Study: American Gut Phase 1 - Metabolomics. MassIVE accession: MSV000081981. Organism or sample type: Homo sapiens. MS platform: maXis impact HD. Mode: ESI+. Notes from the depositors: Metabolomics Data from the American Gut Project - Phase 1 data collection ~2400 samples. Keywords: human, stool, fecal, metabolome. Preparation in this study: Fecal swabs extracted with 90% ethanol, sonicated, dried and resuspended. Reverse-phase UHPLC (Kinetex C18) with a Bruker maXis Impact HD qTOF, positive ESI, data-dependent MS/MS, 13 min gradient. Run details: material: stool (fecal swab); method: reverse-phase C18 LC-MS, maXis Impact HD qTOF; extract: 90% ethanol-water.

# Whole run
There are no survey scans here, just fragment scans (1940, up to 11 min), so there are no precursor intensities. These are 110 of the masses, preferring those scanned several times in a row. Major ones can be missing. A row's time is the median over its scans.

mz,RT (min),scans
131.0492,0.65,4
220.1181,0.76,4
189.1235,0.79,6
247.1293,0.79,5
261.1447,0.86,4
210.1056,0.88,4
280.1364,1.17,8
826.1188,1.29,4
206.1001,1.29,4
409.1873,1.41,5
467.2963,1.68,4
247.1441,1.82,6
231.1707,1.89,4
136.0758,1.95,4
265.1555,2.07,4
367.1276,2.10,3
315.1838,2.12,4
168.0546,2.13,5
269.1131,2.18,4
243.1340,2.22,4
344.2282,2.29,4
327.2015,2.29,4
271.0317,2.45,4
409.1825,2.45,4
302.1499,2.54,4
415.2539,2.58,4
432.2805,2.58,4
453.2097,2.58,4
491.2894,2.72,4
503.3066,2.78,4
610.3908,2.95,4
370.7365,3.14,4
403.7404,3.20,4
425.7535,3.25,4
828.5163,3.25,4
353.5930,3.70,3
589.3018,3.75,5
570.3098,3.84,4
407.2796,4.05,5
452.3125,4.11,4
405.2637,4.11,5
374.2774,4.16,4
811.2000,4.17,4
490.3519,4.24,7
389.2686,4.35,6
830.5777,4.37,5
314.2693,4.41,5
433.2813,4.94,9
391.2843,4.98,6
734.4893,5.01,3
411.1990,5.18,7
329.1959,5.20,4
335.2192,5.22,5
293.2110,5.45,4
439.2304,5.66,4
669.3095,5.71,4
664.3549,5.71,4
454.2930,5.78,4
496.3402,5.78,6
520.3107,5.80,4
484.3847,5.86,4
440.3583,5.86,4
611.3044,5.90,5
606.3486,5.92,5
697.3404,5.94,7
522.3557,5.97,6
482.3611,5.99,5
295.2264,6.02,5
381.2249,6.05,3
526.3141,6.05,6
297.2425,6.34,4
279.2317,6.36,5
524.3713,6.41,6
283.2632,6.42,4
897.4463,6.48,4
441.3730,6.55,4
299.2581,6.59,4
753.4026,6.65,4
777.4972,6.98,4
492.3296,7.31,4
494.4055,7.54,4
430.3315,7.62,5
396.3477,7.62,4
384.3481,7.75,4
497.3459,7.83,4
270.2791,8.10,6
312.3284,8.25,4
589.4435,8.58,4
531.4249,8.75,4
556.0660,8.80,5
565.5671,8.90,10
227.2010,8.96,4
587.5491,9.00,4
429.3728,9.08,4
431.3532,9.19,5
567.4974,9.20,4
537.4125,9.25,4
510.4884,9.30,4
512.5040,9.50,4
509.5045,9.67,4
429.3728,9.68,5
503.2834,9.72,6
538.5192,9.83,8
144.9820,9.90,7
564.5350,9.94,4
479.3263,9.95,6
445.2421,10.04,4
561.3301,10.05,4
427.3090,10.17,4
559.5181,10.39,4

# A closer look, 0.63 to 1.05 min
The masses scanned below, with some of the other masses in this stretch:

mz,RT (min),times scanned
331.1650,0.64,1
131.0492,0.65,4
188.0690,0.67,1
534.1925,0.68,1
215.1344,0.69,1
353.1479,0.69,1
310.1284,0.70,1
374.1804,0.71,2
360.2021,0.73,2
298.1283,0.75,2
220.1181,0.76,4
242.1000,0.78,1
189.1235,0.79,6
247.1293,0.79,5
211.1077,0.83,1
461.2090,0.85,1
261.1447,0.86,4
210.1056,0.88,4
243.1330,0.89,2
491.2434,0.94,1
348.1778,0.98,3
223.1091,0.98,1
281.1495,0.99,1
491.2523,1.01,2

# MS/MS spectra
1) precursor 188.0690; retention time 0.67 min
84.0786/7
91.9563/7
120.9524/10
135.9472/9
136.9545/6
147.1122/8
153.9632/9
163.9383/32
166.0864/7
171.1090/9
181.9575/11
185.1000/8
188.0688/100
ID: Tentative composition C9H11NNaO2+. Another ion of the same compound would help confirm this.

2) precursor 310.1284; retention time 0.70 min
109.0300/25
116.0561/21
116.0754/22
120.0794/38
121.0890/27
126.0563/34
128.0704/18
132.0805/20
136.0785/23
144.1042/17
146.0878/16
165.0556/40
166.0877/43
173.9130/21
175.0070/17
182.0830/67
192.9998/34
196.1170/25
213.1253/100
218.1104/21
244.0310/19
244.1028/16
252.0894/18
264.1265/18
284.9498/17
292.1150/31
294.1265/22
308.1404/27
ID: Tentative composition C15H20NO6+. Another ion of the same compound would help confirm this.

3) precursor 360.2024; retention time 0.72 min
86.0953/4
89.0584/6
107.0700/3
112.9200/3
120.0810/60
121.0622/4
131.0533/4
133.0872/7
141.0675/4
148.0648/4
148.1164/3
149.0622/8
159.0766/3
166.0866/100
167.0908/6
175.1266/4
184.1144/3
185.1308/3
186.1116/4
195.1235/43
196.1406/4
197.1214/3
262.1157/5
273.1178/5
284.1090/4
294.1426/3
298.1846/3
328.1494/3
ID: Tentative formulas, best first: C17H30NO7+ 0.46. Fragments with one fitting formula: 120.0810 C8H10N+.

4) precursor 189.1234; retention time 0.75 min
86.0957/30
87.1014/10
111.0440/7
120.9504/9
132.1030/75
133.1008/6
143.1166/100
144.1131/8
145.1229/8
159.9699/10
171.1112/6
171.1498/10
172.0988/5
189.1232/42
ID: Composition C8H17N2O3+; not identified further. This scan alone may not settle the call.

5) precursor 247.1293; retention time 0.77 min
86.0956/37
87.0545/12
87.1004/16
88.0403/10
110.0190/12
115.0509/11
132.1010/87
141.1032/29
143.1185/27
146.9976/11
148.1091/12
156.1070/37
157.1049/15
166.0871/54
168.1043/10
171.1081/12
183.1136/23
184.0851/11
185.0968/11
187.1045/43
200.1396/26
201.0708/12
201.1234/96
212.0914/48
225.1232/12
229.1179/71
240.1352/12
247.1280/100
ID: C10H19N2O5+; most likely C10H18N2O5 as [M+H]+. No structure assigned. (p = 0.79). Likely class: Carboxylic acids and derivatives.
Candidates for C10H18N2O5 [M+H]+, with the chance of each: aspartylleucine, CC(C)CC(NC(=O)C(N)CC(=O)O)C(=O)O 45%; Asp-Ile, CCC(C)C(NC(=O)C(N)CC(=O)O)C(=O)O 13%; something else 42%
Peak formulas, by exact mass: 86.0956 C5H12N+; 87.0545 C3H7N2O+; 88.0403 C3H6NO2+; 115.0509 C4H7N2O2+; 132.1010 C6H14NO2+; 141.1032 C7H13N2O+; 143.1185 C7H15N2O+; 166.0871 C9H12NO2+; 183.1136 C9H15N2O2+; 184.0851 C8H12N2O3+•; 201.1234 C9H17N2O3+; 212.0914 C10H14NO4+; 229.1179 C10H17N2O4+; 247.1280 C10H19N2O5+ (precursor)

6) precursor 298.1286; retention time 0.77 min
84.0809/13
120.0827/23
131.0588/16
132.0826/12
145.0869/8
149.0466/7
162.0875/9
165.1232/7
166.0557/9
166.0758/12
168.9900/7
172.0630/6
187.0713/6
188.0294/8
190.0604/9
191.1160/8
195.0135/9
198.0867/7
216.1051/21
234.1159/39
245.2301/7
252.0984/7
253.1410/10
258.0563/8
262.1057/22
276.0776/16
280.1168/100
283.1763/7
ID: Composition C14H20NO6+; not identified further. This scan alone may not settle the call.

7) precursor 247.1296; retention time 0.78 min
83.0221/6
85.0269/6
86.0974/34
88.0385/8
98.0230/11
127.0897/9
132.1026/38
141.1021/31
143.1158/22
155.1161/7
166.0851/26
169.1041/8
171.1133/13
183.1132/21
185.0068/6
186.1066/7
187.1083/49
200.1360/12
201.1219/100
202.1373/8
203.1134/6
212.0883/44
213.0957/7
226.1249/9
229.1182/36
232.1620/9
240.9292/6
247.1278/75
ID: C10H19N2O5+; most likely C10H18N2O5 as [M+H]+. No structure assigned. (p = 0.84). Likely class: Carboxylic acids and derivatives. This scan alone may not settle the call.
Candidates for C10H18N2O5 [M+H]+, with the chance of each: H-glu-val-oh, CC(C)C(NC(=O)C(N)CCC(=O)O)C(=O)O 45%; gamma-glutamylvaline, CC(C)C(NC(=O)CCC(N)C(=O)O)C(=O)O 3%; something else 52%
Peak formulas, by exact mass: 86.0974 C5H12N+; 88.0385 C3H6NO2+; 98.0230 C4H4NO2+; 132.1026 C6H14NO2+; 141.1021 C7H13N2O+; 171.1133 C8H15N2O2+; 183.1132 C9H15N2O2+; 187.1083 C8H15N2O3+; 229.1182 C10H17N2O4+; 247.1278 C10H19N2O5+ (precursor)

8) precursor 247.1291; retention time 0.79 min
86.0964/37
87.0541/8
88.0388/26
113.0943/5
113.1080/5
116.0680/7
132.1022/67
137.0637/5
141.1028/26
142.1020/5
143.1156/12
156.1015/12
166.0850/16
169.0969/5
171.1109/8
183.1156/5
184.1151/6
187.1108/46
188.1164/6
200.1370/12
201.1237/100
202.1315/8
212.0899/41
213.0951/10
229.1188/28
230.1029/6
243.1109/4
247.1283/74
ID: [M+H]+ of C10H18N2O5; a weak lead is aspartylleucine, CC(C)CC(NC(=O)C(N)CC(=O)O)C(=O)O or something close to it. (p = 0.60). Likely class: Carboxylic acids and derivatives.
Peak formulas, by exact mass: 86.0964 C5H12N+; 88.0388 C3H6NO2+; 113.1080 C6H13N2+; 132.1022 C6H14NO2+; 141.1028 C7H13N2O+; 156.1015 C8H14NO2+; 169.0969 C8H13N2O2+; 201.1237 C9H17N2O3+; 229.1188 C10H17N2O4+; 230.1029 C10H16NO5+; 247.1283 C10H19N2O5+ (precursor)

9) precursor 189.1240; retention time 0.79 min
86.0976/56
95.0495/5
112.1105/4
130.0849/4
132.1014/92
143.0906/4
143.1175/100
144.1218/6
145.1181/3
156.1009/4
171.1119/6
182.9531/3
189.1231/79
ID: C8H17N2O3+; most likely C8H16N2O3 as [M+H]+. No structure assigned. (p = 0.92). Likely class: Carboxylic acids and derivatives. This scan alone may not settle the call.
Candidates for C8H16N2O3 [M+H]+, with the chance of each: Gly-Ile, CCC(C)C(NC(=O)CN)C(=O)O 15%; something else 85%
Peak formulas, by exact mass: 95.0495 C6H7O+; 132.1014 C6H14NO2+; 143.1175 C7H15N2O+; 171.1119 C8H15N2O2+; 189.1231 C8H17N2O3+ (precursor)

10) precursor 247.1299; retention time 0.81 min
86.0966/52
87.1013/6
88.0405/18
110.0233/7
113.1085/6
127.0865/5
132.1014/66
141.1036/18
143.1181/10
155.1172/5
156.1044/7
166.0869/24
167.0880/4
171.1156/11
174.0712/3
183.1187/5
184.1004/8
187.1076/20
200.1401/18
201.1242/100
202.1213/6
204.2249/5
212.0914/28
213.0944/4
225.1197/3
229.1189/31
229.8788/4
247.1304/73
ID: C10H18N2O5, [M+H]+: aspartylleucine or an isomer (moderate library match). CC(C)CC(NC(=O)C(N)CC(=O)O)C(=O)O. Compound class: Carboxylic acids and derivatives.
Peak formulas, by exact mass: 86.0966 C5H12N+; 110.0233 C5H4NO2+; 132.1014 C6H14NO2+; 143.1181 C7H15N2O+; 155.1172 C8H15N2O+; 166.0869 C9H12NO2+; 187.1076 C8H15N2O3+; 201.1242 C9H17N2O3+; 212.0914 C10H14NO4+; 229.1189 C10H17N2O4+; 247.1304 C10H19N2O5+ (precursor)

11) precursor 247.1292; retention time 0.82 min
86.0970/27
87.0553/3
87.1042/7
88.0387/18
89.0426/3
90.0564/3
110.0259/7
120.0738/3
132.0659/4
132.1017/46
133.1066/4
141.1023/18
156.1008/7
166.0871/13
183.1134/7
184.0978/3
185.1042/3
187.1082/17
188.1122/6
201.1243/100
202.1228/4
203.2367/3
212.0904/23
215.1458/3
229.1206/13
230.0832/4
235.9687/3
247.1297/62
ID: Formula C10H18N2O5, ion [M+H]+. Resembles aspartylleucine (CC(C)CC(NC(=O)C(N)CC(=O)O)C(=O)O) but not peak for peak; possibly an isomer.
Peak formulas, by exact mass: 86.0970 C5H12N+; 87.0553 C3H7N2O+; 88.0387 C3H6NO2+; 132.1017 C6H14NO2+; 141.1023 C7H13N2O+; 166.0871 C9H12NO2+; 183.1134 C9H15N2O2+; 184.0978 C9H14NO3+; 187.1082 C8H15N2O3+; 201.1243 C9H17N2O3+; 247.1297 C10H19N2O5+ (precursor)

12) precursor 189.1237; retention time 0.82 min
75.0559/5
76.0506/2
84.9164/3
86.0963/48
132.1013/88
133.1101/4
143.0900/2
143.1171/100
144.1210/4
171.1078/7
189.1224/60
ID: C8H17N2O3+; most likely C8H16N2O3 as [M+H]+. No structure assigned. (p = 0.95). Likely class: Carboxylic acids and derivatives.
Candidates for C8H16N2O3 [M+H]+, with the chance of each: Gly-Ile, CCC(C)C(NC(=O)CN)C(=O)O 15%; Gly-Leu, CC(C)CC(NC(=O)CN)C(=O)O 12%; something else 73%
Peak formulas, by exact mass: 75.0559 C2H7N2O+; 86.0963 C5H12N+; 132.1013 C6H14NO2+; 143.1171 C7H15N2O+; 189.1224 C8H17N2O3+ (precursor)

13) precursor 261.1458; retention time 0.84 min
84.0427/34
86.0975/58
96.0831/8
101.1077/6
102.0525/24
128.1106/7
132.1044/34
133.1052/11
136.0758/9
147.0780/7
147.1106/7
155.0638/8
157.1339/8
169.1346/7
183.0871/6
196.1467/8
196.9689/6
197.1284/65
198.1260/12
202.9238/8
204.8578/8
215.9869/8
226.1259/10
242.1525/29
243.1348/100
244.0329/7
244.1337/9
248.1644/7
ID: Composition C11H21N2O5+; not identified further. This scan alone may not settle the call.

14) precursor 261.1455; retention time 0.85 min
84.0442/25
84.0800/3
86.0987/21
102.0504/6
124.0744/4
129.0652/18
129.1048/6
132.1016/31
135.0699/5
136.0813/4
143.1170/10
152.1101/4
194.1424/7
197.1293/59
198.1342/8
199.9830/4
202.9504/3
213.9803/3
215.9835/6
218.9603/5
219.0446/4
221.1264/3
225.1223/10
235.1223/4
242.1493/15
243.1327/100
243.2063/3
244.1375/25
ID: C11H21N2O5+; most likely C11H20N2O5 as [M+H]+. No structure assigned. This scan alone may not settle the call. (p = 0.91).
Peak formulas, by exact mass: 84.0442 C4H6NO+; 129.0652 C5H9N2O2+; 132.1016 C6H14NO2+; 143.1170 C7H15N2O+; 197.1293 C10H17N2O2+; 225.1223 C11H17N2O3+; 243.1327 C11H19N2O4+

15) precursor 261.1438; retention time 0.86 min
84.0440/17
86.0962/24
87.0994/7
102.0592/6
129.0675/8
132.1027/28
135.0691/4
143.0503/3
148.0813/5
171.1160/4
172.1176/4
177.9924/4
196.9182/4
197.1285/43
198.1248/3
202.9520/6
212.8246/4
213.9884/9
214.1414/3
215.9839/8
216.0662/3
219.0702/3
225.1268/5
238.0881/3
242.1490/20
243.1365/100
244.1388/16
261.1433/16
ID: Composition C11H21N2O5+; not identified further. This scan alone may not settle the call.

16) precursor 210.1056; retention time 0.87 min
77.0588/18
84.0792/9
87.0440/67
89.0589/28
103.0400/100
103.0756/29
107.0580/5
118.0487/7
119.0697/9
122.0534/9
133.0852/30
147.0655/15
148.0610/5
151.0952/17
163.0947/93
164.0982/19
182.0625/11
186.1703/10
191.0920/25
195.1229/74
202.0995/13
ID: Unassigned.

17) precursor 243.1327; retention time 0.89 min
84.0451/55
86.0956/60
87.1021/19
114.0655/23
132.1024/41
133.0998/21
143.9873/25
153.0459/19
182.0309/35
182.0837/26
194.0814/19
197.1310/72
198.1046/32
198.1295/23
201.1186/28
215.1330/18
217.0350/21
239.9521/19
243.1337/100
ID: Tentative composition C11H19N2O4+. This scan alone may not settle the call.

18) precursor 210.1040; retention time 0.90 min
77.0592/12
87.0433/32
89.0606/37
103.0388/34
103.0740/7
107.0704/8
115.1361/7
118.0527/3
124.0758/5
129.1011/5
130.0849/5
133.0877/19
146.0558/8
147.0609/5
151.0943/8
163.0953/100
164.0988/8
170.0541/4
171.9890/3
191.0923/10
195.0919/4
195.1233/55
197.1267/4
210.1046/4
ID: Unknown.

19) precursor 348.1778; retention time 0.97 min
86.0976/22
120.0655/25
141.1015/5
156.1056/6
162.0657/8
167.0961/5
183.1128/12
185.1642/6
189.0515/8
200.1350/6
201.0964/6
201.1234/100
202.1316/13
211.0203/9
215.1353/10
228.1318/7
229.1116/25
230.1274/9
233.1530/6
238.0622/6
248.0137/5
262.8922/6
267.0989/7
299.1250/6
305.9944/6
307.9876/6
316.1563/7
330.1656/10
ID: Fragments with one fitting formula: 120.0655 C4H10NO3+.

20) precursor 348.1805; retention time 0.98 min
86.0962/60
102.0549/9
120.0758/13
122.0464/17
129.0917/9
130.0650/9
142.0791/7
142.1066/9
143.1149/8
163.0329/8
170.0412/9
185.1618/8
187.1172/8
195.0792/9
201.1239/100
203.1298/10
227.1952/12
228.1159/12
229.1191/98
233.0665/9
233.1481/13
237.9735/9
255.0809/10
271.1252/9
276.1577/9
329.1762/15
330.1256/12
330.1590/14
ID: Tentative composition C19H26NO5+. Much of the strong signal is not assigned to this ion.

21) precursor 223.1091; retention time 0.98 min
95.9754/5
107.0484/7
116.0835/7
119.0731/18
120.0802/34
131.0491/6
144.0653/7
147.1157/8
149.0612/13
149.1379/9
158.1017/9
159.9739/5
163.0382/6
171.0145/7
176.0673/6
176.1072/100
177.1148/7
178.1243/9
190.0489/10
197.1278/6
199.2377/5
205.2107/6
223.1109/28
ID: Fragments with one fitting formula: 144.0653 C6H10NO3+, 120.0802 C8H10N+.

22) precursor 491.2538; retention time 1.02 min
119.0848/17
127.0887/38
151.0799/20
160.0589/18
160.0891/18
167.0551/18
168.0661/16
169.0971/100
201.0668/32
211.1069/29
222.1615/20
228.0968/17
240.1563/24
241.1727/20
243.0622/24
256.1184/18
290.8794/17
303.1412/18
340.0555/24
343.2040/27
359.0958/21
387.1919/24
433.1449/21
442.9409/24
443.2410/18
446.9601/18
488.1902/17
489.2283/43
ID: Fragments with one fitting formula: 169.0971 C8H13N2O2+, 168.0661 C8H10NO3+, 119.0848 C9H11+.

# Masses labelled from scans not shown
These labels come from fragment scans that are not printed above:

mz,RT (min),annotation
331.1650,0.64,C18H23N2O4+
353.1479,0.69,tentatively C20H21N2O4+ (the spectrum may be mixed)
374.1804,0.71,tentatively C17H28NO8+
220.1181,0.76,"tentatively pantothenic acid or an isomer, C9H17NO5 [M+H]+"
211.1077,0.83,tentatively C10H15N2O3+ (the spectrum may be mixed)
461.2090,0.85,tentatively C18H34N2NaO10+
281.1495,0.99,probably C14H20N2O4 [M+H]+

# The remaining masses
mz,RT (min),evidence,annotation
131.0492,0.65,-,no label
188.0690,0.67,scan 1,tentatively C9H11NNaO2+
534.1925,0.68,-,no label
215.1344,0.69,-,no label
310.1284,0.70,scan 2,tentatively C15H20NO6+
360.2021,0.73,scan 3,no label
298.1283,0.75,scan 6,probably C14H20NO6+
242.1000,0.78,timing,probably [M+Na]+ of the molecule that gives 220.1181 (tentatively pantothenic acid or an isomer)
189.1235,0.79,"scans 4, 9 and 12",probably C8H16N2O3 [M+H]+
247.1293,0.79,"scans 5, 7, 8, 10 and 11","tentatively aspartylleucine or an isomer, C10H18N2O5 [M+H]+"
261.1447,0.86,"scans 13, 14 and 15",probably C11H20N2O5 [M+H]+
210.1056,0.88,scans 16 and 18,no label
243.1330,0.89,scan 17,tentatively C11H19N2O4+
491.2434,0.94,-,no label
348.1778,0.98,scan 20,tentatively C19H26NO5+ (the spectrum may be mixed)
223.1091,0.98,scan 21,no label
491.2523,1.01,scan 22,no label

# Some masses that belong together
- At 0.76 min, 2 masses probably come from one molecule, tentatively pantothenic acid or an isomer (C9H17NO5): 220.1181 [M+H]+ and 242.1000 [M+Na]+.